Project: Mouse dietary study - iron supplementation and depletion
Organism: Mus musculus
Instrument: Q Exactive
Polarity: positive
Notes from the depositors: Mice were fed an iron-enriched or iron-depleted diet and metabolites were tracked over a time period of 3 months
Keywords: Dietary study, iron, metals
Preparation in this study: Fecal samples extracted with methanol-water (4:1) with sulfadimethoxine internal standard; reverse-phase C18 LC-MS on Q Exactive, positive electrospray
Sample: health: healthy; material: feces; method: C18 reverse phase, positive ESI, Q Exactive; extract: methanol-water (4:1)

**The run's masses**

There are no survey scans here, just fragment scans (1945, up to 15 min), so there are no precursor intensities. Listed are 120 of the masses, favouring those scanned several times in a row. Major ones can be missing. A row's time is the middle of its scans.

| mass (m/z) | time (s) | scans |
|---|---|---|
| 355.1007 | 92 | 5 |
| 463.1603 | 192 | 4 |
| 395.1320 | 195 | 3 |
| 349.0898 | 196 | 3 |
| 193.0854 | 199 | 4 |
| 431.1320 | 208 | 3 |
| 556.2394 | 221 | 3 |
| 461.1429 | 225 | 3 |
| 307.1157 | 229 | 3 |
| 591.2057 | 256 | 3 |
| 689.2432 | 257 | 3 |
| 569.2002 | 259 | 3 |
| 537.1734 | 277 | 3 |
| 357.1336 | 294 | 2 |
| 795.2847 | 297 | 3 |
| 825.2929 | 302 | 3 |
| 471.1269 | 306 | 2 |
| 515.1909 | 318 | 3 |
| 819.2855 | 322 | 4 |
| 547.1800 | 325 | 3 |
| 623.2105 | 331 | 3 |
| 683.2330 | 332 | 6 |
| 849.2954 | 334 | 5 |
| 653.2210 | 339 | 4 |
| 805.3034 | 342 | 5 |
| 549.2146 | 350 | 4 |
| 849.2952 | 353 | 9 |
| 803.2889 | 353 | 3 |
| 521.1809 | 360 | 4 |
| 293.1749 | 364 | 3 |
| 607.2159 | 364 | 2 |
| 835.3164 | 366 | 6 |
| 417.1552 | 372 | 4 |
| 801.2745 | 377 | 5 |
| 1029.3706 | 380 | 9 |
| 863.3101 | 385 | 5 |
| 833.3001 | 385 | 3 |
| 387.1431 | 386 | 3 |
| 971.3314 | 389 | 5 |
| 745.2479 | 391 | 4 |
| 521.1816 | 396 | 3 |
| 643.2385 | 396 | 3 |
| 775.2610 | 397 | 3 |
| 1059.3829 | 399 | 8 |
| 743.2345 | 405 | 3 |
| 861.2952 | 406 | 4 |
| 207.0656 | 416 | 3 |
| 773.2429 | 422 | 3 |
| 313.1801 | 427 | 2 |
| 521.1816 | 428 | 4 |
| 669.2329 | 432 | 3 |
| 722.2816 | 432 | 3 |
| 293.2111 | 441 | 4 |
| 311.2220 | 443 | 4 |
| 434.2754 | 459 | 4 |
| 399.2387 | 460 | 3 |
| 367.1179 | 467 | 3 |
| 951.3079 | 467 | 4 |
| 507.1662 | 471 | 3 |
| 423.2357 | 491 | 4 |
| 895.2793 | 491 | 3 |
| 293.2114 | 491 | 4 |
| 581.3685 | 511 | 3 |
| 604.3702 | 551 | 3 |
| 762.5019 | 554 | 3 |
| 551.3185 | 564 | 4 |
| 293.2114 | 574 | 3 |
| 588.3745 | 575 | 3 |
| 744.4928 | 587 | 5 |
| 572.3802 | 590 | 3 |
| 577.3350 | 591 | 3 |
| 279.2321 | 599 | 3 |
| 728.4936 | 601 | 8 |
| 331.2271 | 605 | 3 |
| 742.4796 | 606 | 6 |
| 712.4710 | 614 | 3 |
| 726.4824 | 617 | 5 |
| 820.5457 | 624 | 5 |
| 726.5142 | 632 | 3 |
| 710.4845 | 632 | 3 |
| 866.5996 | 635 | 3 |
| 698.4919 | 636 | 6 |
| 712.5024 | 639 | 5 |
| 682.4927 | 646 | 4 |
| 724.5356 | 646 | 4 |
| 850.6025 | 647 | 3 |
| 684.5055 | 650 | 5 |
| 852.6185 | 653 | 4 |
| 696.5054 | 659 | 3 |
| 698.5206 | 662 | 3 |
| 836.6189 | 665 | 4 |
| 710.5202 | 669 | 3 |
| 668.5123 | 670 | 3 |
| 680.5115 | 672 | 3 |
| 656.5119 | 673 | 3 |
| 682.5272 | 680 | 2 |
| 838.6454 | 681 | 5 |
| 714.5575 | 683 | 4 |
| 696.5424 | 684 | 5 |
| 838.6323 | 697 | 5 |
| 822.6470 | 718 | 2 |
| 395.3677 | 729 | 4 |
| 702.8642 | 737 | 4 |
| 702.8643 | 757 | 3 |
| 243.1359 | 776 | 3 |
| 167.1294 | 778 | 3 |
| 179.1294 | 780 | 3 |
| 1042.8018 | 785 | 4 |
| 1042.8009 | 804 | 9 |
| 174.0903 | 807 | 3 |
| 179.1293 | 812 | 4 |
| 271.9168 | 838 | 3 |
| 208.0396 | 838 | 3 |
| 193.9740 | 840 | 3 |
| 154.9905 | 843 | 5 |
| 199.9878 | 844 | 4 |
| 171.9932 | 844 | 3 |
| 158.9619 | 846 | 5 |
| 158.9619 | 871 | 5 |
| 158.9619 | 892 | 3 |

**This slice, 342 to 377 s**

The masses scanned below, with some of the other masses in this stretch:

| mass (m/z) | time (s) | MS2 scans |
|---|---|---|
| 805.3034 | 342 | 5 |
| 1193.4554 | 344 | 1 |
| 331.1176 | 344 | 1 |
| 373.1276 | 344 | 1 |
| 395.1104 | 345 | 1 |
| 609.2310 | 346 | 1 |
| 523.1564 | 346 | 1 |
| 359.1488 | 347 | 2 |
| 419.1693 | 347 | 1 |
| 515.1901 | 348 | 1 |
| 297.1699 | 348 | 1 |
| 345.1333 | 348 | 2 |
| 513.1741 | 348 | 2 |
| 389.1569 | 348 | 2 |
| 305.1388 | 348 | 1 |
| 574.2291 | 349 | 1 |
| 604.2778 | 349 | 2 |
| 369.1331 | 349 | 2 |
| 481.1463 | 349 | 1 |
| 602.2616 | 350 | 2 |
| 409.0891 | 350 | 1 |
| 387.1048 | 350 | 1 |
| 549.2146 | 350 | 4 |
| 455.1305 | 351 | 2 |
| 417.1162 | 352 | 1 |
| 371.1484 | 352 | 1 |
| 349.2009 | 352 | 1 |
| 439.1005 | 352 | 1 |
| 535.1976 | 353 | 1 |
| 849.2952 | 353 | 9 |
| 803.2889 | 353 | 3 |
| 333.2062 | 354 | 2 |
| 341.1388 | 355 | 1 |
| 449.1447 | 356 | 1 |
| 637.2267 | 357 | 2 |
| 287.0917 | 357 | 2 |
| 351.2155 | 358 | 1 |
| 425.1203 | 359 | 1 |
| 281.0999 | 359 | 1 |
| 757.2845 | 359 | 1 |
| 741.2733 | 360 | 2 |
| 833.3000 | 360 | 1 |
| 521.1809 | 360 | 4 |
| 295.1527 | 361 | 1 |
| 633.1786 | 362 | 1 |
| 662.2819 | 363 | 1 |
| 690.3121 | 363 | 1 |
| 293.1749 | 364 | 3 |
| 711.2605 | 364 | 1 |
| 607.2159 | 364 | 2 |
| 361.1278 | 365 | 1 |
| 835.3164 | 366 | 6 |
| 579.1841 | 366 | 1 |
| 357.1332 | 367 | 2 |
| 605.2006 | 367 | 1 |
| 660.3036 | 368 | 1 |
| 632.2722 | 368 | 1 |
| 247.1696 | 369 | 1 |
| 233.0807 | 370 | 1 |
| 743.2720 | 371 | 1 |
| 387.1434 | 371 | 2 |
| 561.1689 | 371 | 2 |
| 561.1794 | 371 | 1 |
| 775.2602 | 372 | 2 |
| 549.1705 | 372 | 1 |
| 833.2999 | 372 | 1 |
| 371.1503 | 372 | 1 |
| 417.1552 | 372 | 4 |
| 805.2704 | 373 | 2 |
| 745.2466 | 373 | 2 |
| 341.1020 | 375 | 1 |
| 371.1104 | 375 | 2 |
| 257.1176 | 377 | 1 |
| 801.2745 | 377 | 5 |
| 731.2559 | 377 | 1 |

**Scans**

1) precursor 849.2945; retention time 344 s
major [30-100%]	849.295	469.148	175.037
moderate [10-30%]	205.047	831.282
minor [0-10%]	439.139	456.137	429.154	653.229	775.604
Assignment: Tentative composition C42H50NaO17+. This scan alone may not settle the call.
Peak formulas, by exact mass: 175.037 = C8H8NaO3+; 205.047 = C9H10NaO4+; 429.154 = C21H26NaO8+; 456.137 = C31H20O4+•; 469.148 = C23H26NaO9+; 849.295 = precursor

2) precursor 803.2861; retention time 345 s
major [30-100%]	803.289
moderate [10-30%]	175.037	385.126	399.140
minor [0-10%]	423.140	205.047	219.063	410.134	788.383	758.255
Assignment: Likely formula C41H48O15 ([M+Na]+, ion C41H48NaO15+).
Ranked candidates for C41H48O15 [M+Na]+: COc1cc(C(O)C(CO)Oc2ccc(C(O)C(CO)Oc3c(OC)cc(C4Oc5c(OC)cc(C=CCO)cc5C4CO)cc3OC)cc2OC)ccc1O (in silico), p=0.21; not listed, p=0.79
Peak formulas, by exact mass: 175.037 = C8H8NaO3+; 205.047 = C9H10NaO4+; 219.063 = C10H12NaO4+; 385.126 = C19H22NaO7+; 399.140 = C29H19O2+; 410.134 = C21H23NaO7+•; 423.140 = C31H19O2+; 758.255 = C39H43NaO14+•; 803.289 = precursor

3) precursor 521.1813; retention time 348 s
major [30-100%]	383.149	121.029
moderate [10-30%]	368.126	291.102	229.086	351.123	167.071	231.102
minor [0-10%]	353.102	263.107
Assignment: The ion is C29H29O9+.
Peak formulas, by exact mass: 121.029 = C7H5O2+; 167.071 = C9H11O3+; 229.086 = C14H13O3+; 231.102 = C14H15O3+; 263.107 = C18H15O2+; 291.102 = C19H15O3+; 351.123 = C21H19O5+; 353.102 = C20H17O6+; 368.126 = C21H20O6+•; 383.149 = C22H23O6+

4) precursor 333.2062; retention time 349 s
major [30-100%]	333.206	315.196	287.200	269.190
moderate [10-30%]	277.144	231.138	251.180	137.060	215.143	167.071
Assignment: Likely formula C20H28O4 ([M+H]+, ion C20H29O4+).
Peak formulas, by exact mass: 137.060 = C8H9O2+; 167.071 = C9H11O3+; 215.143 = C15H19O+; 231.138 = C15H19O2+; 251.180 = C19H23+; 269.190 = C19H25O+; 277.144 = C16H21O4+; 315.196 = C20H27O3+; 333.206 = precursor

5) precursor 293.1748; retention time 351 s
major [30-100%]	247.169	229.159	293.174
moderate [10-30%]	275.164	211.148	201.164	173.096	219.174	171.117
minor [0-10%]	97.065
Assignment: Likely formula C17H24O4 ([M+H]+, ion C17H25O4+).
Ranked candidates for C17H24O4 [M+H]+: Aquilarabietic acid K, CC1(C(=O)O)CCCC2(C)C3CCC(=O)CC3C(=O)CC12, p=0.40; CC1(C(=O)O)CCCC2(C)C1CCC13OC1C(=O)CCC23, p=0.06; CC1(C(=O)O)CCCC2(C)C1CCC1=CC(=O)CCC12O, p=0.05; not listed, p=0.49
Peak formulas, by exact mass: 97.065 = C6H9O+; 171.117 = C13H15+; 173.096 = C12H13O+; 201.164 = C15H21+; 211.148 = C16H19+; 219.174 = C15H23O+; 229.159 = C16H21O+; 247.169 = C16H23O2+; 275.164 = C17H23O3+; 293.174 = precursor

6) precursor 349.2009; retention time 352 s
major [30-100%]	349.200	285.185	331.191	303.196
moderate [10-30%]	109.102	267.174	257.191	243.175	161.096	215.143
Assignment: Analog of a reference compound (C=CC1(C)CC(O)C2(CCC3C(C)(C(=O)O)CCCC3(C)C2=O)C1); mass difference +13.9793, +O -H2. (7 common, 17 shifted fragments) Ion C20H29O5+, neutral C20H28O5. The formula is firmer than the structure.
Peak formulas, by exact mass: 109.102 = C8H13+; 161.096 = C11H13O+; 243.175 = C17H23O+; 257.191 = C18H25O+; 285.185 = C19H25O2+; 303.196 = C19H27O3+; 331.191 = C20H27O4+; 349.200 = precursor

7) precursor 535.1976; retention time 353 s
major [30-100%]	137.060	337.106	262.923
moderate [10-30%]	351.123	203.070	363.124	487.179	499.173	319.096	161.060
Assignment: Tentatively COc1cc(C2Oc3c(OC)cc(C4Oc5c(OC)cc(C=CC=O)cc5C4CO)cc3C2CO)ccc1O or a related isomer (C30H30O9, [M+H]+).
Ranked candidates for C30H30O9 [M+H]+: COc1cc(C2Oc3c(OC)cc(C4Oc5c(OC)cc(C=CC=O)cc5C4CO)cc3C2CO)ccc1O, p=0.43; not listed, p=0.57
Peak formulas, by exact mass: 137.060 = C8H9O2+; 161.060 = C10H9O2+; 203.070 = C12H11O3+; 351.123 = C21H19O5+; 363.124 = C22H19O5+

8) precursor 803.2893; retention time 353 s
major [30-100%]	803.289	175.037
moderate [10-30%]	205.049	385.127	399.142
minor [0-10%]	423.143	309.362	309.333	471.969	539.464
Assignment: Likely formula C41H48O15 ([M+Na]+, ion C41H48NaO15+).
Ranked candidates for C41H48O15 [M+Na]+: COc1cc(C(O)C(CO)Oc2ccc(C(O)C(CO)Oc3c(OC)cc(C4Oc5c(OC)cc(C=CCO)cc5C4CO)cc3OC)cc2OC)ccc1O (in silico), p=0.21; not listed, p=0.79
Peak formulas, by exact mass: 175.037 = C8H8NaO3+; 205.049 = C9H10NaO4+; 385.127 = C19H22NaO7+; 399.142 = C20H24NaO7+; 423.143 = C22H24NaO7+; 803.289 = precursor

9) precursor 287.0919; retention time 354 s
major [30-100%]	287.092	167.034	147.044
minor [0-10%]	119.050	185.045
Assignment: The ion is C16H15O5+. Class: Flavonoids.
Peak formulas, by exact mass: 119.050 = C8H7O+; 147.044 = C9H7O2+; 167.034 = C8H7O4+; 185.045 = C8H9O5+; 287.092 = precursor

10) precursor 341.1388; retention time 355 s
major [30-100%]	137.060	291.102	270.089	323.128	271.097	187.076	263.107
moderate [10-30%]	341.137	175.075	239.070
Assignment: The ion is C20H21O5+.
Peak formulas, by exact mass: 137.060 = C8H9O2+; 175.075 = C11H11O2+; 187.076 = C12H11O2+; 239.070 = C15H11O3+; 263.107 = C18H15O2+; 270.089 = C16H14O4+•; 271.097 = C16H15O4+; 291.102 = C19H15O3+; 341.137 = precursor

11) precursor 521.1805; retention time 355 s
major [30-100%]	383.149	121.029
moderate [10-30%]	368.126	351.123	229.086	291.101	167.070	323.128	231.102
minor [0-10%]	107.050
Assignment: Likely formula C29H28O9 ([M+H]+, ion C29H29O9+).
Peak formulas, by exact mass: 107.050 = C7H7O+; 121.029 = C7H5O2+; 167.070 = C9H11O3+; 229.086 = C14H13O3+; 231.102 = C14H15O3+; 323.128 = C20H19O4+; 368.126 = C21H20O6+•; 383.149 = C22H23O6+

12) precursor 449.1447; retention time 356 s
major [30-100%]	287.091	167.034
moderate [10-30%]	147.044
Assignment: Likely formula C22H24O10 ([M+H]+, ion C22H25O10+).
Ranked candidates for C22H24O10 [M+H]+: Sakuranin, COc1cc2c(c(OC3OC(CO)C(O)C(O)C3O)c1)C(=O)CC(c1ccc(O)cc1)O2, p=0.35; COc1cc(O)c2c(c1)OC(c1ccc(OC3OC(CO)C(O)C(O)C3O)cc1)CC2=O, p=0.12; not listed, p=0.53
Peak formulas, by exact mass: 147.044 = C9H7O2+; 167.034 = C8H7O4+; 287.091 = C16H15O5+

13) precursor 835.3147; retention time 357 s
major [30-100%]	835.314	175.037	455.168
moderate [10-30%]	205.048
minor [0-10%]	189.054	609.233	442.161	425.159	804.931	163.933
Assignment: Likely formula C42H52O16 ([M+Na]+, ion C42H52NaO16+). This scan alone may not settle the call.
Ranked candidates for C42H52O16 [M+Na]+: COc1cc(C(O)C(CO)Oc2c(OC)cc(C(O)C(CO)Oc3c(OC)cc(C4Oc5c(OC)cc(CCCO)cc5C4CO)cc3OC)cc2OC)ccc1O (in silico), p=0.12; not listed, p=0.88
Peak formulas, by exact mass: 175.037 = C8H8NaO3+; 205.048 = C9H10NaO4+; 425.159 = C22H26NaO7+; 455.168 = C23H28NaO8+; 835.314 = precursor

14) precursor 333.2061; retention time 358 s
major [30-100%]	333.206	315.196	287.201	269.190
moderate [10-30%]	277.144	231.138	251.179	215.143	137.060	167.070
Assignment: The ion is C20H29O4+.
Peak formulas, by exact mass: 137.060 = C8H9O2+; 167.070 = C9H11O3+; 215.143 = C15H19O+; 231.138 = C15H19O2+; 251.179 = C19H23+; 269.190 = C19H25O+; 277.144 = C16H21O4+; 287.201 = C19H27O2+; 315.196 = C20H27O3+; 333.206 = precursor

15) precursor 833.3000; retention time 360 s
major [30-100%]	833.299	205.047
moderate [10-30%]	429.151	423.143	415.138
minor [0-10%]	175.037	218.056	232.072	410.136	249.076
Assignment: Likely formula C42H50O16 ([M+Na]+, ion C42H50NaO16+).
Ranked candidates for C42H50O16 [M+Na]+: COc1cc(C(O)C(CO)Oc2c(OC)cc(C(O)C(CO)Oc3c(OC)cc(C4Oc5c(OC)cc(C=CCO)cc5C4CO)cc3OC)cc2OC)ccc1O, p=0.50; COc1cc(C(O)C(CO)Oc2c(OC)cc(C3OCC4C(c5cc(OC)c(OC(CO)C(O)c6ccc(O)c(OC)c6)c(OC)c5)OCC34)cc2OC)ccc1O, p=0.05; Phyllostadimer A, COc1cc(C(O)C2COC(c3cc(OC)c(O)c(OC)c3)C(C3COC(C(O)c4ccc(O)c(OC)c4)COC3c3cc(OC)c(O)c(OC)c3)CO2)ccc1O, p=0.04; COc1cc(C(O)C(CO)Oc2c(OC)cc(C3OCC4C(c5cc(OC)c(OC(CO)C(O)c6cccc(O)c6OC)c(OC)c5)OCC34)cc2OC)ccc1O, p=0.04; not listed, p=0.37
Peak formulas, by exact mass: 175.037 = C8H8NaO3+; 205.047 = C9H10NaO4+; 415.138 = C20H24NaO8+; 423.143 = C22H24NaO7+; 429.151 = C30H21O3+; 833.299 = precursor

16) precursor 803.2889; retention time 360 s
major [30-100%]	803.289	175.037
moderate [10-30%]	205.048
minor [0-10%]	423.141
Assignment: Likely formula C41H48O15 ([M+Na]+, ion C41H48NaO15+). This scan alone may not settle the call.
Ranked candidates for C41H48O15 [M+Na]+: COc1cc(C(O)C(CO)Oc2ccc(C(O)C(CO)Oc3c(OC)cc(C4Oc5c(OC)cc(C=CCO)cc5C4CO)cc3OC)cc2OC)ccc1O (in silico), p=0.15; not listed, p=0.85
Peak formulas, by exact mass: 175.037 = C8H8NaO3+; 205.048 = C9H10NaO4+; 803.289 = precursor

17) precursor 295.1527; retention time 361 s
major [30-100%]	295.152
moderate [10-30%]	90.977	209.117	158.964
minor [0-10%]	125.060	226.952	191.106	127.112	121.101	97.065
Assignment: Small ions: 127.112 C8H15O+, 125.060 C7H9O2+, 121.101 C9H13+, 97.065 C6H9O+. No confident formula. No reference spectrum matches.

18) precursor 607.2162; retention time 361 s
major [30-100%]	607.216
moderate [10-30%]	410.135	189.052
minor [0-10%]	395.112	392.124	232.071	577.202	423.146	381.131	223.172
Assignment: Likely formula C31H36O11 ([M+Na]+, ion C31H36NaO11+). This scan alone may not settle the call.
Peak formulas, by exact mass: 189.052 = C9H10NaO3+; 232.071 = C11H13NaO4+•; 392.124 = C21H21NaO6+•; 395.112 = C20H20NaO7+; 410.135 = C21H23NaO7+•; 423.146 = C24H23O7+; 607.216 = precursor

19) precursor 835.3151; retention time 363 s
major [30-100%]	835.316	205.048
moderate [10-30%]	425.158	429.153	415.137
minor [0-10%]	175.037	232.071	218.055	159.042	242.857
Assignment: Likely formula C42H52O16 ([M+Na]+, ion C42H52NaO16+).
Ranked candidates for C42H52O16 [M+Na]+: COc1cc(C(O)C(CO)Oc2c(OC)cc(C(O)C(CO)Oc3c(OC)cc(C4Oc5c(OC)cc(CCCO)cc5C4CO)cc3OC)cc2OC)ccc1O (in silico), p=0.20; not listed, p=0.80
Peak formulas, by exact mass: 159.042 = C8H8NaO2+; 175.037 = C8H8NaO3+; 205.048 = C9H10NaO4+; 415.137 = C20H24NaO8+; 425.158 = C22H26NaO7+; 429.153 = C21H26NaO8+; 835.316 = precursor

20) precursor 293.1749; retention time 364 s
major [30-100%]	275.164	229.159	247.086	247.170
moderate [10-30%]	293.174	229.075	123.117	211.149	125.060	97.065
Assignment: Likely formula C17H24O4 ([M+H]+, ion C17H25O4+). This scan alone may not settle the call.
Ranked candidates for C17H24O4 [M+H]+: Aquilarabietic acid K, CC1(C(=O)O)CCCC2(C)C3CCC(=O)CC3C(=O)CC12, p=0.32; CC1(C(=O)O)CCCC2(C)C1CCC13OC1C(=O)CCC23, p=0.05; CC1(C(=O)O)CCCC2(C)C1CCC1=CC(=O)CCC12O, p=0.04; not listed, p=0.59
Peak formulas, by exact mass: 97.065 = C6H9O+; 123.117 = C9H15+; 125.060 = C7H9O2+; 211.149 = C16H19+; 229.159 = C16H21O+; 247.170 = C16H23O2+; 275.164 = C17H23O3+; 293.174 = precursor

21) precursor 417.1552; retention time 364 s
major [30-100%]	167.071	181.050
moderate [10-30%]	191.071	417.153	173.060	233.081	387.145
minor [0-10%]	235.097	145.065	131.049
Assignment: Tentatively Ciwujiatone, COc1cc(C(=O)C2COC(c3cc(OC)c(O)c(OC)c3)C2CO)cc(OC)c1O (C22H26O9, [M+H-H2O]+). Class: Furanoid lignans.
Ranked candidates for C22H26O9 [M+H-H2O]+: Ciwujiatone, COc1cc(C(=O)C2COC(c3cc(OC)c(O)c(OC)c3)C2CO)cc(OC)c1O, p=0.59; COc1cc(C2OCC3C2COC3(O)c2cc(OC)c(O)c(OC)c2)cc(OC)c1O (in silico), p=0.03; not listed, p=0.38
Peak formulas, by exact mass: 131.049 = C9H7O+; 145.065 = C10H9O+; 167.071 = C9H11O3+; 173.060 = C11H9O2+; 181.050 = C9H9O4+; 191.071 = C11H11O3+; 233.081 = C13H13O4+; 235.097 = C13H15O4+; 387.145 = C21H23O7+; 417.153 = precursor

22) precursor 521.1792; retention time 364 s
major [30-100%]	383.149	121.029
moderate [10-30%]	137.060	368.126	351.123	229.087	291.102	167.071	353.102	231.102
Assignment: Likely formula C29H28O9 ([M+H]+, ion C29H29O9+).
Peak formulas, by exact mass: 121.029 = C7H5O2+; 137.060 = C8H9O2+; 167.071 = C9H11O3+; 229.087 = C14H13O3+; 231.102 = C14H15O3+; 351.123 = C21H19O5+; 368.126 = C21H20O6+•; 383.149 = C22H23O6+

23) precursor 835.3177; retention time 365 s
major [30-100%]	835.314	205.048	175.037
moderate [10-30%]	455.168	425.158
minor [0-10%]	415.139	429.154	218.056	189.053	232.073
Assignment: Likely formula C42H52O16 ([M+Na]+, ion C42H52NaO16+).
Ranked candidates for C42H52O16 [M+Na]+: COc1cc(C(O)C(CO)Oc2c(OC)cc(C(O)C(CO)Oc3c(OC)cc(C4Oc5c(OC)cc(CCCO)cc5C4CO)cc3OC)cc2OC)ccc1O (in silico), p=0.20; not listed, p=0.80
Peak formulas, by exact mass: 175.037 = C8H8NaO3+; 189.053 = C9H10NaO3+; 205.048 = C9H10NaO4+; 415.139 = C22H23O8+; 425.158 = C22H26NaO7+; 429.154 = C21H26NaO8+; 835.314 = precursor

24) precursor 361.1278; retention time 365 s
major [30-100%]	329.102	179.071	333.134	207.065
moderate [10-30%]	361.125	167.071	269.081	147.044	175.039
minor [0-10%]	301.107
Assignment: Likely formula C19H20O7 ([M+H]+, ion C19H21O7+).
Peak formulas, by exact mass: 147.044 = C9H7O2+; 167.071 = C9H11O3+; 175.039 = C10H7O3+; 179.071 = C10H11O3+; 207.065 = C11H11O4+; 269.081 = C16H13O4+; 301.107 = C17H17O5+; 329.102 = C18H17O6+; 333.134 = C18H21O6+; 361.125 = precursor

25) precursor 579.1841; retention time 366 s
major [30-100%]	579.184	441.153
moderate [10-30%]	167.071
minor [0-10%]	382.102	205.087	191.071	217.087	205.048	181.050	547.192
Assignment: No confident formula. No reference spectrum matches.

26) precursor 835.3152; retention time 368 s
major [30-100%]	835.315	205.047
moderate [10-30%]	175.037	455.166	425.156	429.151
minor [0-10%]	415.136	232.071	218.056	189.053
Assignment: Likely formula C42H52O16 ([M+Na]+, ion C42H52NaO16+). This scan alone may not settle the call.
Ranked candidates for C42H52O16 [M+Na]+: COc1cc(C(O)C(CO)Oc2c(OC)cc(C(O)C(CO)Oc3c(OC)cc(C4Oc5c(OC)cc(CCCO)cc5C4CO)cc3OC)cc2OC)ccc1O (in silico), p=0.14; not listed, p=0.86
Peak formulas, by exact mass: 175.037 = C8H8NaO3+; 189.053 = C9H10NaO3+; 205.047 = C9H10NaO4+; 232.071 = C11H13NaO4+•; 425.156 = C31H21O2+; 429.151 = C30H21O3+; 455.166 = C32H23O3+; 835.315 = precursor

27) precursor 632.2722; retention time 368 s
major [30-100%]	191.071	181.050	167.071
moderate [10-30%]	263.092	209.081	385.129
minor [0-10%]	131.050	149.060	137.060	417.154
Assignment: Tentatively buddlenol C, COc1cc(C(O)C(CO)Oc2c(OC)cc(C3OCC4C(c5cc(OC)c(O)c(OC)c5)OCC34)cc2OC)ccc1O or a related isomer (C32H38O12, [M+NH4]+). Class: Furanoid lignans.
Peak formulas, by exact mass: 131.050 = C9H7O+; 137.060 = C8H9O2+; 149.060 = C9H9O2+; 167.071 = C9H11O3+; 181.050 = C9H9O4+; 191.071 = C11H11O3+; 209.081 = C11H13O4+; 263.092 = C14H15O5+; 385.129 = C21H21O7+

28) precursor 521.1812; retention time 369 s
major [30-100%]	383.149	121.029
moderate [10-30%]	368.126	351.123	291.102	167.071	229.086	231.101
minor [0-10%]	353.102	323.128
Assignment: Likely formula C29H28O9 ([M+H]+, ion C29H29O9+).
Peak formulas, by exact mass: 121.029 = C7H5O2+; 167.071 = C9H11O3+; 229.086 = C14H13O3+; 231.101 = C14H15O3+; 291.102 = C19H15O3+; 323.128 = C20H19O4+; 351.123 = C21H19O5+; 353.102 = C20H17O6+; 368.126 = C21H20O6+•; 383.149 = C22H23O6+

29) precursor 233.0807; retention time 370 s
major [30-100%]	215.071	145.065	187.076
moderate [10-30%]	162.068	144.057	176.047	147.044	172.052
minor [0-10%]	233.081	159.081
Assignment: Likely formula C13H12O4 ([M+H]+, ion C13H13O4+).
Peak formulas, by exact mass: 144.057 = C10H8O+•; 145.065 = C10H9O+; 147.044 = C9H7O2+; 159.081 = C11H11O+; 162.068 = C10H10O2+•; 172.052 = C11H8O2+•; 176.047 = C10H8O3+•; 187.076 = C12H11O2+; 215.071 = C13H11O3+; 233.081 = precursor

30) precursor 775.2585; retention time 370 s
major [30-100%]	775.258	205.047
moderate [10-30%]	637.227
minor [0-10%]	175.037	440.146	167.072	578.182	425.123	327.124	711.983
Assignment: [M+Na]+ of C39H44O15, probably COc1cc(C(O)C(CO)Oc2c(OC)cc(C3OCC(C(O)c4cc(OC)c(O)c(OC)c4)C3COC(=O)c3ccc(O)cc3)cc2OC)ccc1O.
Ranked candidates for C39H44O15 [M+Na]+: COc1cc(C(O)C(CO)Oc2c(OC)cc(C3OCC(C(O)c4cc(OC)c(O)c(OC)c4)C3COC(=O)c3ccc(O)cc3)cc2OC)ccc1O, p=0.72; not listed, p=0.28
Peak formulas, by exact mass: 167.072 = C9H11O3+; 175.037 = C8H8NaO3+; 205.047 = C9H10NaO4+; 425.123 = C21H22NaO8+; 637.227 = C32H38NaO12+; 775.258 = precursor

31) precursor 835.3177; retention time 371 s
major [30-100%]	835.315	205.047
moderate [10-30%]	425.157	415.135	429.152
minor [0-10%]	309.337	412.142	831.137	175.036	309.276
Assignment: Likely formula C42H52O16 ([M+Na]+, ion C42H52NaO16+).
Ranked candidates for C42H52O16 [M+Na]+: COc1cc(C(O)C(CO)Oc2c(OC)cc(C(O)C(CO)Oc3c(OC)cc(C4Oc5c(OC)cc(CCCO)cc5C4CO)cc3OC)cc2OC)ccc1O (in silico), p=0.20; not listed, p=0.80
Peak formulas, by exact mass: 205.047 = C9H10NaO4+; 415.135 = C29H19O3+; 425.157 = C22H26NaO7+; 429.152 = C21H26NaO8+; 835.315 = precursor

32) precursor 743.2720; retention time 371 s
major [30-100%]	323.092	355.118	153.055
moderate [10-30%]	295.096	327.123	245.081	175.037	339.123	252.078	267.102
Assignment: Small ions: 153.055 C8H9O3+. No confident formula. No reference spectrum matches.

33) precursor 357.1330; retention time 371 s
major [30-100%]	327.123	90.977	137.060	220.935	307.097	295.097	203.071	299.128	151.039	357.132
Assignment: Likely formula C20H20O6 ([M+H]+, ion C20H21O6+).
Ranked candidates: Balanophonin, COc1cc(C2Oc3c(OC)cc(C=CC=O)cc3C2CO)ccc1O as [M+H]+, p=0.21; 6-hydroxypinoresinol, COc1cc(C2OCC3C2COC3(O)c2ccc(O)c(OC)c2)ccc1O as [M+H-H2O]+, p=0.05; COc1cc(C2OCC3(OC3c3ccc(O)c(OC)c3)C2CO)ccc1O as [M+H-H2O]+, p=0.04; not listed, p=0.70
Peak formulas, by exact mass: 137.060 = C8H9O2+; 151.039 = C8H7O3+; 203.071 = C12H11O3+; 295.097 = C18H15O4+; 299.128 = C18H19O4+; 307.097 = C19H15O4+; 327.123 = C19H19O5+; 357.132 = precursor

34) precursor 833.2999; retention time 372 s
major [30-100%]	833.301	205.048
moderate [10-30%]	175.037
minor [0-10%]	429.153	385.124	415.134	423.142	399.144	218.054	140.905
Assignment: Likely formula C42H50O16 ([M+Na]+, ion C42H50NaO16+).
Ranked candidates for C42H50O16 [M+Na]+: COc1cc(C(O)C(CO)Oc2c(OC)cc(C(O)C(CO)Oc3c(OC)cc(C4Oc5c(OC)cc(C=CCO)cc5C4CO)cc3OC)cc2OC)ccc1O, p=0.50; COc1cc(C(O)C(CO)Oc2c(OC)cc(C3OCC4C(c5cc(OC)c(OC(CO)C(O)c6ccc(O)c(OC)c6)c(OC)c5)OCC34)cc2OC)ccc1O, p=0.05; Phyllostadimer A, COc1cc(C(O)C2COC(c3cc(OC)c(O)c(OC)c3)C(C3COC(C(O)c4ccc(O)c(OC)c4)COC3c3cc(OC)c(O)c(OC)c3)CO2)ccc1O, p=0.04; COc1cc(C(O)C(CO)Oc2c(OC)cc(C3OCC4C(c5cc(OC)c(OC(CO)C(O)c6cccc(O)c6OC)c(OC)c5)OCC34)cc2OC)ccc1O, p=0.04; not listed, p=0.37
Peak formulas, by exact mass: 175.037 = C8H8NaO3+; 205.048 = C9H10NaO4+; 385.124 = C28H17O2+; 399.144 = C20H24NaO7+; 415.134 = C29H19O3+; 423.142 = C22H24NaO7+; 429.153 = C21H26NaO8+; 833.301 = precursor

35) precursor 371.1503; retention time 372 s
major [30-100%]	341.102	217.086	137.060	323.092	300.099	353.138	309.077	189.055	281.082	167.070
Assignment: Tentative composition C21H23O6+.
Peak formulas, by exact mass: 137.060 = C8H9O2+; 167.070 = C9H11O3+; 189.055 = C11H9O3+; 217.086 = C13H13O3+; 281.082 = C17H13O4+; 309.077 = C18H13O5+; 323.092 = C19H15O5+; 341.102 = C19H17O6+; 353.138 = C21H21O5+

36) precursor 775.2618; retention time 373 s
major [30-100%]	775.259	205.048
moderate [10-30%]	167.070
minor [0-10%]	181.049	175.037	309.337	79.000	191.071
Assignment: [M+Na]+ of C39H44O15, probably COc1cc(C(O)C(CO)Oc2c(OC)cc(C3OCC(C(O)c4cc(OC)c(O)c(OC)c4)C3COC(=O)c3ccc(O)cc3)cc2OC)ccc1O.
Ranked candidates for C39H44O15 [M+Na]+: COc1cc(C(O)C(CO)Oc2c(OC)cc(C3OCC(C(O)c4cc(OC)c(O)c(OC)c4)C3COC(=O)c3ccc(O)cc3)cc2OC)ccc1O, p=0.73; not listed, p=0.27
Peak formulas, by exact mass: 167.070 = C9H11O3+; 175.037 = C8H8NaO3+; 191.071 = C11H11O3+; 205.048 = C9H10NaO4+; 775.259 = precursor

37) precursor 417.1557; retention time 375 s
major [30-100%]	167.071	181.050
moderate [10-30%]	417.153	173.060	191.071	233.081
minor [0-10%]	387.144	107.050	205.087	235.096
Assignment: Tentatively Ciwujiatone, COc1cc(C(=O)C2COC(c3cc(OC)c(O)c(OC)c3)C2CO)cc(OC)c1O (C22H26O9, [M+H-H2O]+). Class: Furanoid lignans.
Ranked candidates for C22H26O9 [M+H-H2O]+: Ciwujiatone, COc1cc(C(=O)C2COC(c3cc(OC)c(O)c(OC)c3)C2CO)cc(OC)c1O, p=0.59; COc1cc(C2OCC3C2COC3(O)c2cc(OC)c(O)c(OC)c2)cc(OC)c1O (in silico), p=0.03; not listed, p=0.38
Peak formulas, by exact mass: 107.050 = C7H7O+; 167.071 = C9H11O3+; 173.060 = C11H9O2+; 181.050 = C9H9O4+; 191.071 = C11H11O3+; 205.087 = C12H13O3+; 233.081 = C13H13O4+; 387.144 = C21H23O7+; 417.153 = precursor

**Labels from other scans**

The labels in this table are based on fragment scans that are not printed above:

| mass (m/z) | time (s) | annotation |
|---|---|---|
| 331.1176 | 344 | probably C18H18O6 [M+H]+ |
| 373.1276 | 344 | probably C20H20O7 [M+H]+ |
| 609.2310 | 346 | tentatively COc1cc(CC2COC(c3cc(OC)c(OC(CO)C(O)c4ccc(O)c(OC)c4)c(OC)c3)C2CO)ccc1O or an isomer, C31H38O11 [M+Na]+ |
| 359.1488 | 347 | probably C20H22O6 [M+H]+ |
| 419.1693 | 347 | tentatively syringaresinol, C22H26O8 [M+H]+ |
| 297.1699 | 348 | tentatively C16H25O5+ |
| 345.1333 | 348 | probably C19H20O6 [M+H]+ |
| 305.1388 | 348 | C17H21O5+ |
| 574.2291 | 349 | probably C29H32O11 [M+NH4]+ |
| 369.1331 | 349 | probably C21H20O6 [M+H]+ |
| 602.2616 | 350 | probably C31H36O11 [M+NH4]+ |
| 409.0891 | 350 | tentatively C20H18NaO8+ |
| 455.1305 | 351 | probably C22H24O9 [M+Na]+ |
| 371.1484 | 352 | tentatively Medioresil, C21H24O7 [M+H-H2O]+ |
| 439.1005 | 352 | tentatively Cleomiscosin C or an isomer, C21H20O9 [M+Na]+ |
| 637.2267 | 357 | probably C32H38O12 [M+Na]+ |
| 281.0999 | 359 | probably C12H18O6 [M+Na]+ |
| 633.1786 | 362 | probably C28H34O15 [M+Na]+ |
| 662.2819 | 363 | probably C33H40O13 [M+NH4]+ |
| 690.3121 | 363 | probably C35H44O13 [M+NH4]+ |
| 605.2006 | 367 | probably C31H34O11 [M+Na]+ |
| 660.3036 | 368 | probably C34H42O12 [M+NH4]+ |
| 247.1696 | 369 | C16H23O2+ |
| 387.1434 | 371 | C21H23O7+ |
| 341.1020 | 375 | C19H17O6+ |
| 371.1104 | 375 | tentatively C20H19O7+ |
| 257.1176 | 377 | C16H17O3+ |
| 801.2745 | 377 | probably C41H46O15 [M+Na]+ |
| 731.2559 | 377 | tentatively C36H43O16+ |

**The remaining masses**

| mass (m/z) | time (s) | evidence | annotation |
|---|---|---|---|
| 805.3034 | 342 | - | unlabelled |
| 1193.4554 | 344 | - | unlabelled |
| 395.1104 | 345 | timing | probably [M+Na]+ of the molecule that gives 373.1276 (C20H20O7) |
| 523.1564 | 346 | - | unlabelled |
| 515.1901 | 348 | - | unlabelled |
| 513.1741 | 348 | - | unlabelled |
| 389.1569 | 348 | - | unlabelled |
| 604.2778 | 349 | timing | probably [M+NH4]+ of the molecule that gives 609.2310 (C31H38O11) |
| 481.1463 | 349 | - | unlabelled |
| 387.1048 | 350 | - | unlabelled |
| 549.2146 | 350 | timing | probably [M+H-2H2O]+ of the molecule that gives 602.2616 (C31H36O11) |
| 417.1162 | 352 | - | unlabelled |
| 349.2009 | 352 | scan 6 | C20H29O5+ |
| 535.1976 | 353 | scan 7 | tentatively COc1cc(C2Oc3c(OC)cc(C4Oc5c(OC)cc(C=CC=O)cc5C4CO)cc3C2CO)ccc1O or an isomer, C30H30O9 [M+H]+ |
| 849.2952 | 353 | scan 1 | tentatively C42H50NaO17+ |
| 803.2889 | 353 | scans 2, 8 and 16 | probably C41H48O15 [M+Na]+ |
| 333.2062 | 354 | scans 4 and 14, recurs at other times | probably C20H28O4 [M+H]+ (perhaps background, or a peak's tail) |
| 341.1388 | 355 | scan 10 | C20H21O5+ |
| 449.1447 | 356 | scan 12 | probably C22H24O10 [M+H]+ |
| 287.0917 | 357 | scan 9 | C16H15O5+ |
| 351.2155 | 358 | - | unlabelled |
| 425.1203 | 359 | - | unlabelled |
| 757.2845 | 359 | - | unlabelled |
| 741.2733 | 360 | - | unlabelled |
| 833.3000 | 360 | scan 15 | probably C42H50O16 [M+Na]+ |
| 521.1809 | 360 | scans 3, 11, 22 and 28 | probably C29H28O9 [M+H]+ |
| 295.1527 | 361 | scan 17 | unlabelled |
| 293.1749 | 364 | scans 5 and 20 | probably C17H24O4 [M+H]+ |
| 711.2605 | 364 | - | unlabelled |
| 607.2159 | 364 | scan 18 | probably C31H36O11 [M+Na]+ |
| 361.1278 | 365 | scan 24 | probably C19H20O7 [M+H]+ |
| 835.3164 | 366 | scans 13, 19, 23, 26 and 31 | probably C42H52O16 [M+Na]+ |
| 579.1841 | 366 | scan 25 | unlabelled |
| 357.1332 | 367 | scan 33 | probably C20H20O6 [M+H]+ |
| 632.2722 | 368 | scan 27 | tentatively buddlenol C or an isomer, C32H38O12 [M+NH4]+ |
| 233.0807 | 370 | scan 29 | probably C13H12O4 [M+H]+ |
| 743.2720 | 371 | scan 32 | unlabelled |
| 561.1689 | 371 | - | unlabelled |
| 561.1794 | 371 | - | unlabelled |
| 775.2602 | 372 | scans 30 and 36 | likely COc1cc(C(O)C(CO)Oc2c(OC)cc(C3OCC(C(O)c4cc(OC)c(O)c(OC)c4)C3COC(=O)c3ccc(O)cc3)cc2OC)ccc1O, C39H44O15 [M+Na]+ |
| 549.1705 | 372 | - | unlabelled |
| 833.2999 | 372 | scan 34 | probably C42H50O16 [M+Na]+ |
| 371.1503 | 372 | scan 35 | tentatively C21H23O6+ |
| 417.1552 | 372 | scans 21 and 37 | tentatively Ciwujiatone, C22H26O9 [M+H-H2O]+ |
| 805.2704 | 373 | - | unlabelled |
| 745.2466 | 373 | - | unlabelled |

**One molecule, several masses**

- At 344 s, 2 masses probably come from one molecule, C20H20O7: 373.1276 [M+H]+ and 395.1104 [M+Na]+.
- At 346 s, 2 masses probably come from one molecule, tentatively COc1cc(CC2COC(c3cc(OC)c(OC(CO)C(O)c4ccc(O)c(OC)c4)c(OC)c3)C2CO)ccc1O or an isomer (C31H38O11): 609.2310 [M+Na]+ and 604.2778 [M+NH4]+.
- At 350 s, 2 masses probably come from one molecule, C31H36O11: 602.2616 [M+NH4]+ and 549.2146 [M+H-2H2O]+.